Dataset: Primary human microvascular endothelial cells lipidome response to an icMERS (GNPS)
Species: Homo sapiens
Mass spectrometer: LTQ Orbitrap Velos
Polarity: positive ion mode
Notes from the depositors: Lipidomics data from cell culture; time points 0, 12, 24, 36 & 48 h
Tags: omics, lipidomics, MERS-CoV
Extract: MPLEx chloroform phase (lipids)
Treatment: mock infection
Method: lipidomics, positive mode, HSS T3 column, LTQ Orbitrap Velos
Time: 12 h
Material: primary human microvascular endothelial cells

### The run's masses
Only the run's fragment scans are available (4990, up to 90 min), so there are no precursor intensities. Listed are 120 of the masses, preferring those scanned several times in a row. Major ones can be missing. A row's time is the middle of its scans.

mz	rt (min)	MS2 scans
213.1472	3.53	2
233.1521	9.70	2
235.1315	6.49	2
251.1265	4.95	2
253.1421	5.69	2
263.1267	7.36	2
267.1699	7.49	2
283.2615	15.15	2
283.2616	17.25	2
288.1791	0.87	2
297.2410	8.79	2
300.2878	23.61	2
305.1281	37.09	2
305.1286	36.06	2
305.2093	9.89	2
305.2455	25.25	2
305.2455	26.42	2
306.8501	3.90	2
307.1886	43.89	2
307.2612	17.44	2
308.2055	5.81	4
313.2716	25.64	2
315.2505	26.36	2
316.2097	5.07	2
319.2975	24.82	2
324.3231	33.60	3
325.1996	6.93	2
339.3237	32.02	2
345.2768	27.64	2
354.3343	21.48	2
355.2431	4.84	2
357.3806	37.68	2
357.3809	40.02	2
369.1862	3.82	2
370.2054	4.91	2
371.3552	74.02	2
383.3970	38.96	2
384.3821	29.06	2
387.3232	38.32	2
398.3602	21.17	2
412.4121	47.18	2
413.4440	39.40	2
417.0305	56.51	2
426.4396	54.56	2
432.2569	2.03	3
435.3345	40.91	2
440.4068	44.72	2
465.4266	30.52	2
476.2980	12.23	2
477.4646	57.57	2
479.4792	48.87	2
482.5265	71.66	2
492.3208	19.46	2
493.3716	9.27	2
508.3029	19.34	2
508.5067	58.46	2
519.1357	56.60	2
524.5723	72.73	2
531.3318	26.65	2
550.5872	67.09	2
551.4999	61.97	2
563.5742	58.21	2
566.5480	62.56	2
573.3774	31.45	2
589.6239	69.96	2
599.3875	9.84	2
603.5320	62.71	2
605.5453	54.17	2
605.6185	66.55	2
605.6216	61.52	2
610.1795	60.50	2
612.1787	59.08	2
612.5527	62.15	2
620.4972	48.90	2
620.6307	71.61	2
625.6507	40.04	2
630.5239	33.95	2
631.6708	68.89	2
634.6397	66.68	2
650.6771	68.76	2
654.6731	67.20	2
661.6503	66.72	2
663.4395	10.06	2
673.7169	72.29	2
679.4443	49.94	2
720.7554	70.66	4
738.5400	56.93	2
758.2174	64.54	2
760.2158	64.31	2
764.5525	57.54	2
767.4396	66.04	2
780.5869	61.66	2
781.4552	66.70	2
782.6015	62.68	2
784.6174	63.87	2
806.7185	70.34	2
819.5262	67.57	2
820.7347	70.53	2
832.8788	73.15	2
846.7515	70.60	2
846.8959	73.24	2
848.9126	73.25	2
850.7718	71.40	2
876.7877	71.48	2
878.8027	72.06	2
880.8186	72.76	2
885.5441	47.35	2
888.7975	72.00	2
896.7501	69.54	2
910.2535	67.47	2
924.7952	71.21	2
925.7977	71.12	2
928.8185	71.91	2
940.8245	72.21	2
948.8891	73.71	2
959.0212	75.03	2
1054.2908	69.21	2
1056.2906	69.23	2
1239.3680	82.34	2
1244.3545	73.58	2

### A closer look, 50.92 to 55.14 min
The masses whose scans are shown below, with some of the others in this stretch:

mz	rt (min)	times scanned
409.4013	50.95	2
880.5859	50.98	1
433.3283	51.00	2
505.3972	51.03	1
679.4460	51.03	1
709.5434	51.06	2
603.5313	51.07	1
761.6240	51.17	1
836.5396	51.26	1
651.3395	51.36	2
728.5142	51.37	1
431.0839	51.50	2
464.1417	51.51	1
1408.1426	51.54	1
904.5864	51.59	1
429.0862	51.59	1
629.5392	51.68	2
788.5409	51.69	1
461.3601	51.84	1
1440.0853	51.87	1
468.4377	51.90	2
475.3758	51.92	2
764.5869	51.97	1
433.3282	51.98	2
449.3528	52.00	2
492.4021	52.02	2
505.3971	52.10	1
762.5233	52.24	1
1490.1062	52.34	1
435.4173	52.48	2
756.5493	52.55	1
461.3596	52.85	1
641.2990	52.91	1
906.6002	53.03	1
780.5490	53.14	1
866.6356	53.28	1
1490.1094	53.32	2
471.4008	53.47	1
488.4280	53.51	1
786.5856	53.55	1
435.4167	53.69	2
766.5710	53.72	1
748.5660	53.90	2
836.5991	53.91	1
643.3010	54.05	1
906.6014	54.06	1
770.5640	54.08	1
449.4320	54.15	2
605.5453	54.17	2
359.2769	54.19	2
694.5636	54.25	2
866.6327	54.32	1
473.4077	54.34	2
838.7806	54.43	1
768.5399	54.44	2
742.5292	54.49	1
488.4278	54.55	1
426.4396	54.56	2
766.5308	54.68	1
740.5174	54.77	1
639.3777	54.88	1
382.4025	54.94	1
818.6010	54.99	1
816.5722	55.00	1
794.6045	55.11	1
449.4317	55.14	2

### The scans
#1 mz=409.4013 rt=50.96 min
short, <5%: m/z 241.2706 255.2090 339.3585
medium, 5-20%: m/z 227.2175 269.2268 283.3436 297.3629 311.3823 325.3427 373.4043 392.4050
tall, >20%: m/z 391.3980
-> The ion is C27H53O2+. A better scan would help confirm this. Some main peaks are unassigned, so the spectrum may be mixed.

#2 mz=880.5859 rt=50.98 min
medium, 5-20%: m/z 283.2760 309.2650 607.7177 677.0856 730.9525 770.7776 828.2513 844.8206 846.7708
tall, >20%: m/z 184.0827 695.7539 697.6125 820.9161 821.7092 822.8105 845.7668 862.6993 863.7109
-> Best ion formula, uncertain: C45H87NO13P+. Some main peaks are unassigned, so the spectrum may be mixed.

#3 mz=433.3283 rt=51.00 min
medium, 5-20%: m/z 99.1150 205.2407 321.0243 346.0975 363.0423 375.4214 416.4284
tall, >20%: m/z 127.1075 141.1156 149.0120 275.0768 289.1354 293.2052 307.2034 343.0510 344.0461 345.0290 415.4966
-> Best ion formula, uncertain: C27H45O4+. Some main peaks are unassigned, so the spectrum may be mixed.

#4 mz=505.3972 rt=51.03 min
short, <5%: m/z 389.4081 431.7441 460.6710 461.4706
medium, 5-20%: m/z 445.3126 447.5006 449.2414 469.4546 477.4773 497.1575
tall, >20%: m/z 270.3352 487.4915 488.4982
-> Best ion formula, uncertain: C30H53N2O4+. A better scan would help confirm this. Some main peaks are unassigned, so the spectrum may be mixed.

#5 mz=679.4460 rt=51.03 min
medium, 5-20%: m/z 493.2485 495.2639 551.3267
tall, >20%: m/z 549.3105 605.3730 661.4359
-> Mass differences fit H2O to 661.4359. Ranked ion formulas (unconfirmed): C35H64N2NaO9+ 0.08.

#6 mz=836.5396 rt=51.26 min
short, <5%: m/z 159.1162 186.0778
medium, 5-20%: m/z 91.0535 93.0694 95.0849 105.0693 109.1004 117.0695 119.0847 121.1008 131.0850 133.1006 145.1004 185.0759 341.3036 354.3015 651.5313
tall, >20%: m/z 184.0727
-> Likely formula C46H78NO10P ([M+H]+, ion C46H79NO10P+). Class: Glycerophospholipids.
Peak formulas, by exact mass: 341.3036 C21H41O3+; 184.0727 C5H15NO4P+; 159.1162 C12H15+; 145.1004 C11H13+; 133.1006 C10H13+; 131.0850 C10H11+; 121.1008 C9H13+; 119.0847 C9H11+; 117.0695 C9H9+; 109.1004 C8H13+; 105.0693 C8H9+; 95.0849 C7H11+; 93.0694 C7H9+; 91.0535 C7H7+

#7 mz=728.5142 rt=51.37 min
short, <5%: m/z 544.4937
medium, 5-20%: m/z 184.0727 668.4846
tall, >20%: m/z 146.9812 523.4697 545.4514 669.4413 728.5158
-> Likely formula C38H76NO8P ([M+Na]+, ion C38H76NNaO8P+).
Peak formulas, by exact mass: 728.5158 precursor; 669.4413 C35H67NaO8P+ (C3H9N lost); 545.4514 C33H62NaO4+; 523.4697 C33H63O4+; 146.9812 C2H5NaO4P+

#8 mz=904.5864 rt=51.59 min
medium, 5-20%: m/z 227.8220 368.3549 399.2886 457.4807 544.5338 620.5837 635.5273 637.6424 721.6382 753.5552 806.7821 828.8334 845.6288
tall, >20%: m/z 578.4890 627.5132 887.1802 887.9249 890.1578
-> Best ion formula, uncertain: C47H87NO13P+.

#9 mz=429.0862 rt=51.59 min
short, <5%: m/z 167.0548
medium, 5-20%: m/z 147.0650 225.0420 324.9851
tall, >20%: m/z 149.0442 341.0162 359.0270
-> Likely siloxane background ion.

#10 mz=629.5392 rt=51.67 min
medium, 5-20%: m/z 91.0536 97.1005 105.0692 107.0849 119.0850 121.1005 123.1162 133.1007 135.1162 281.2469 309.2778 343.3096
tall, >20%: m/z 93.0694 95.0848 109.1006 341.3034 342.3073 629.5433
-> Fragments with one fitting formula: 135.1162 C10H15+, 133.1007 C10H13+, 123.1162 C9H15+, 121.1005 C9H13+, 119.0850 C9H11+, 109.1006 C8H13+, 107.0849 C8H11+, 105.0692 C8H9+, 97.1005 C7H13+, 95.0848 C7H11+, 93.0694 C7H9+, 91.0536 C7H7+. Possible markers: 91.0536 (benzyl or tropylium).

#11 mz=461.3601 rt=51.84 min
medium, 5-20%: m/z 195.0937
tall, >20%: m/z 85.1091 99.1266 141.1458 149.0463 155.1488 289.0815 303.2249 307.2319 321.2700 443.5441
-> Best ion formula, uncertain: C29H49O4+. A better scan would help confirm this. Some main peaks are unassigned, so the spectrum may be mixed.

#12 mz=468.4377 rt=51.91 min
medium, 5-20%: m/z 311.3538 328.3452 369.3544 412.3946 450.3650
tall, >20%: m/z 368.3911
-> The ion is C29H58NO3+. A better scan would help confirm this.

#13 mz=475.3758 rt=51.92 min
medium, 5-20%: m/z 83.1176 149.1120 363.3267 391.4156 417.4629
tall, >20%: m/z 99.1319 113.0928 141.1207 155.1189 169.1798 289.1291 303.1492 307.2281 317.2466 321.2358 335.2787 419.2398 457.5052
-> Best ion formula, uncertain: C30H51O4+. A better scan would help confirm this. Some main peaks are unassigned, so the spectrum may be mixed.

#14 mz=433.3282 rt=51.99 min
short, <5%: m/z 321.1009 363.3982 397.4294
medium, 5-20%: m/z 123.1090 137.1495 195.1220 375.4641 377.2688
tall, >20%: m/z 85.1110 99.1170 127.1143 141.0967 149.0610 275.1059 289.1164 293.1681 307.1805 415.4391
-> Best ion formula, uncertain: C27H45O4+. Some main peaks are unassigned, so the spectrum may be mixed.

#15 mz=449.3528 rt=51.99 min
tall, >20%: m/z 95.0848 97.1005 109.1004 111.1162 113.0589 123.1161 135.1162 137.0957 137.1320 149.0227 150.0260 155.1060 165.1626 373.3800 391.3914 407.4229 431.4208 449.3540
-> Fragments with one fitting formula: 165.1626 C12H21+, 155.1060 C9H15O2+, 137.1320 C10H17+, 137.0957 C9H13O+, 135.1162 C10H15+, 123.1161 C9H15+, 111.1162 C8H15+, 109.1004 C8H13+, 97.1005 C7H13+, 95.0848 C7H11+.

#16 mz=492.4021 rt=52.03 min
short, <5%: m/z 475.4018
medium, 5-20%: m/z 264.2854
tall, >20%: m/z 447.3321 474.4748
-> Best ion formula, uncertain: C30H54NO4+. A better scan would help confirm this.

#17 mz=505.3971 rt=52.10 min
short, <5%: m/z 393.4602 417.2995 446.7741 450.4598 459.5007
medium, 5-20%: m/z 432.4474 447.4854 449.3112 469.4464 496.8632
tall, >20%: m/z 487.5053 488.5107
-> Best ion formula, uncertain: C30H53N2O4+. A better scan would help confirm this.

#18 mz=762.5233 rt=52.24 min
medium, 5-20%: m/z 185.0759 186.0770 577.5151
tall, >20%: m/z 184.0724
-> Likely formula C40H76NO10P ([M+H]+, ion C40H77NO10P+). Class: Glycerophospholipids.
Peak formulas, by exact mass: 577.5151 C37H69O4+; 184.0724 C5H15NO4P+

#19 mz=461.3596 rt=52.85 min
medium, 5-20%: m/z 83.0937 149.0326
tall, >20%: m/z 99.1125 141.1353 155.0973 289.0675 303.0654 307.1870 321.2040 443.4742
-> The ion is C29H49O4+. A better scan would help confirm this. Some main peaks are unassigned, so the spectrum may be mixed.

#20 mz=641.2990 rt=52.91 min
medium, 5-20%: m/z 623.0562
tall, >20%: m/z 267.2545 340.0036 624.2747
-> Mass differences fit NH3 to 624.2747. Ranked ion formulas (unconfirmed): C29H45N4O12+ 0.29; C32H46N2NaO10+ 0.09.

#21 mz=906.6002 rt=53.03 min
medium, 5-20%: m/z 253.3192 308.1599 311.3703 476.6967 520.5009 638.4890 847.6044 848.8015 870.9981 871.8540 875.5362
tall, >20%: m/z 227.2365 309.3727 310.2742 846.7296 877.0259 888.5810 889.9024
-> Best ion formula, uncertain: C47H89NO13P+. A better scan would help confirm this. Some main peaks are unassigned, so the spectrum may be mixed.

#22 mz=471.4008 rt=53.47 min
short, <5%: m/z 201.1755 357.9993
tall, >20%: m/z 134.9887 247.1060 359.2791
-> Best ion formula, uncertain: C28H55O5+. A better scan would help confirm this.

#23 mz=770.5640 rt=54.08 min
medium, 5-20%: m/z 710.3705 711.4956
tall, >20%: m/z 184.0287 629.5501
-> Best ion formula, uncertain: C43H81NO8P+.

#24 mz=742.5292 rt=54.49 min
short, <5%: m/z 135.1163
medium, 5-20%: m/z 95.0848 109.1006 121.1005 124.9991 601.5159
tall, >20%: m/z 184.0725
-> The ion is C41H77NO8P+. Class: Glycerophospholipids.
Peak formulas, by exact mass: 601.5159 C39H69O4+; 184.0725 C5H15NO4P+; 135.1163 C10H15+; 124.9991 C2H6O4P+; 121.1005 C9H13+; 109.1006 C8H13+; 95.0848 C7H11+

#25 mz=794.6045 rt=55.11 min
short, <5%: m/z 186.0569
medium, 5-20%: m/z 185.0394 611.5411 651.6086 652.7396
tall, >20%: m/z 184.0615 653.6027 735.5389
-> Best ion formula, uncertain: C46H85NO7P+. A better scan would help confirm this.

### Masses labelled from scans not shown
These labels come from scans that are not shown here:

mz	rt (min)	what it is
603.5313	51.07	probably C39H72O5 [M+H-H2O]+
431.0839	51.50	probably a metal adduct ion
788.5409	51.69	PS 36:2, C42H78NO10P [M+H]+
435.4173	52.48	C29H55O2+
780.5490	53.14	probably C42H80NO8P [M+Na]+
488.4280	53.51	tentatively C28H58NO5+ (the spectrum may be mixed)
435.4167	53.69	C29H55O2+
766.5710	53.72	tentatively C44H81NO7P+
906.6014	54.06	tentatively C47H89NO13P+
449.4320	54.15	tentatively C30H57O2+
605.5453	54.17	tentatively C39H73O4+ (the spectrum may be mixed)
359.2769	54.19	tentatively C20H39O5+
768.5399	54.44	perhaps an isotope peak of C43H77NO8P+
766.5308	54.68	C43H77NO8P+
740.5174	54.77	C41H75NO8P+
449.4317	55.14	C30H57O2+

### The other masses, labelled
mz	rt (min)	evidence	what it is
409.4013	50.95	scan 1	probably C27H53O2+ (the spectrum may be mixed)
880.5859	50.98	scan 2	tentatively C45H87NO13P+ (the spectrum may be mixed)
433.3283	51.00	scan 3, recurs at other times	tentatively C27H45O4+ (the spectrum may be mixed) (perhaps background, or a peak's tail)
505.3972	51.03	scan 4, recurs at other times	tentatively C30H53N2O4+ (the spectrum may be mixed) (perhaps background, or a peak's tail)
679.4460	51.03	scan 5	unlabelled
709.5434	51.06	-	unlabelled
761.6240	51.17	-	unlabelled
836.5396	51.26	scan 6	probably C46H78NO10P [M+H]+
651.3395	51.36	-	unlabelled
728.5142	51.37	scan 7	probably C38H76NO8P [M+Na]+
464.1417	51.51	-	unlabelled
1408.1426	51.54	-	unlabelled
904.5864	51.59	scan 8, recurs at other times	tentatively C47H87NO13P+ (perhaps background, or a peak's tail)
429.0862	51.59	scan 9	probably a siloxane background ion
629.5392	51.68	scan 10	unlabelled
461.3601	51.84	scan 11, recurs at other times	tentatively C29H49O4+ (the spectrum may be mixed) (perhaps background, or a peak's tail)
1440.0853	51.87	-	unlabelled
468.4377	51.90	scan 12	probably C29H58NO3+
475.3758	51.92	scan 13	tentatively C30H51O4+ (the spectrum may be mixed)
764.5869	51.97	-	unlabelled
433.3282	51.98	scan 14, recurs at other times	tentatively C27H45O4+ (the spectrum may be mixed) (perhaps background, or a peak's tail)
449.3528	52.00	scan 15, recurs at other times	unlabelled (perhaps background, or a peak's tail)
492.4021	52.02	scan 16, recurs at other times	tentatively C30H54NO4+ (perhaps background, or a peak's tail)
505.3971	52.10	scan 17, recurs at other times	tentatively C30H53N2O4+ (perhaps background, or a peak's tail)
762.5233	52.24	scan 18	probably C40H76NO10P [M+H]+
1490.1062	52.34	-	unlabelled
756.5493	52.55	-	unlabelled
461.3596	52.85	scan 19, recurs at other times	probably C29H49O4+ (the spectrum may be mixed) (perhaps background, or a peak's tail)
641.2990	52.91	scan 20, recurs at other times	unlabelled (perhaps background, or a peak's tail)
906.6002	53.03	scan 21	tentatively C47H89NO13P+ (the spectrum may be mixed)
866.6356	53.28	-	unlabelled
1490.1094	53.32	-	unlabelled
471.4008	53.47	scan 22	tentatively C28H55O5+
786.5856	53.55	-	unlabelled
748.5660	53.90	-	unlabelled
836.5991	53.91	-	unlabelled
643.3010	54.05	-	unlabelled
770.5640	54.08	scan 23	tentatively C43H81NO8P+
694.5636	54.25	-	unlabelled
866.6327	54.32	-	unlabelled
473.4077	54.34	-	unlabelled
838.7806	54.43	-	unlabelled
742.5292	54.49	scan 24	C41H77NO8P+
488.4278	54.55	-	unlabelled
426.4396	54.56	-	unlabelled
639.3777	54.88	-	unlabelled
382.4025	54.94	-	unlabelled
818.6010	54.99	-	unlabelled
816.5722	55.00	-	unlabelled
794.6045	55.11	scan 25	tentatively C46H85NO7P+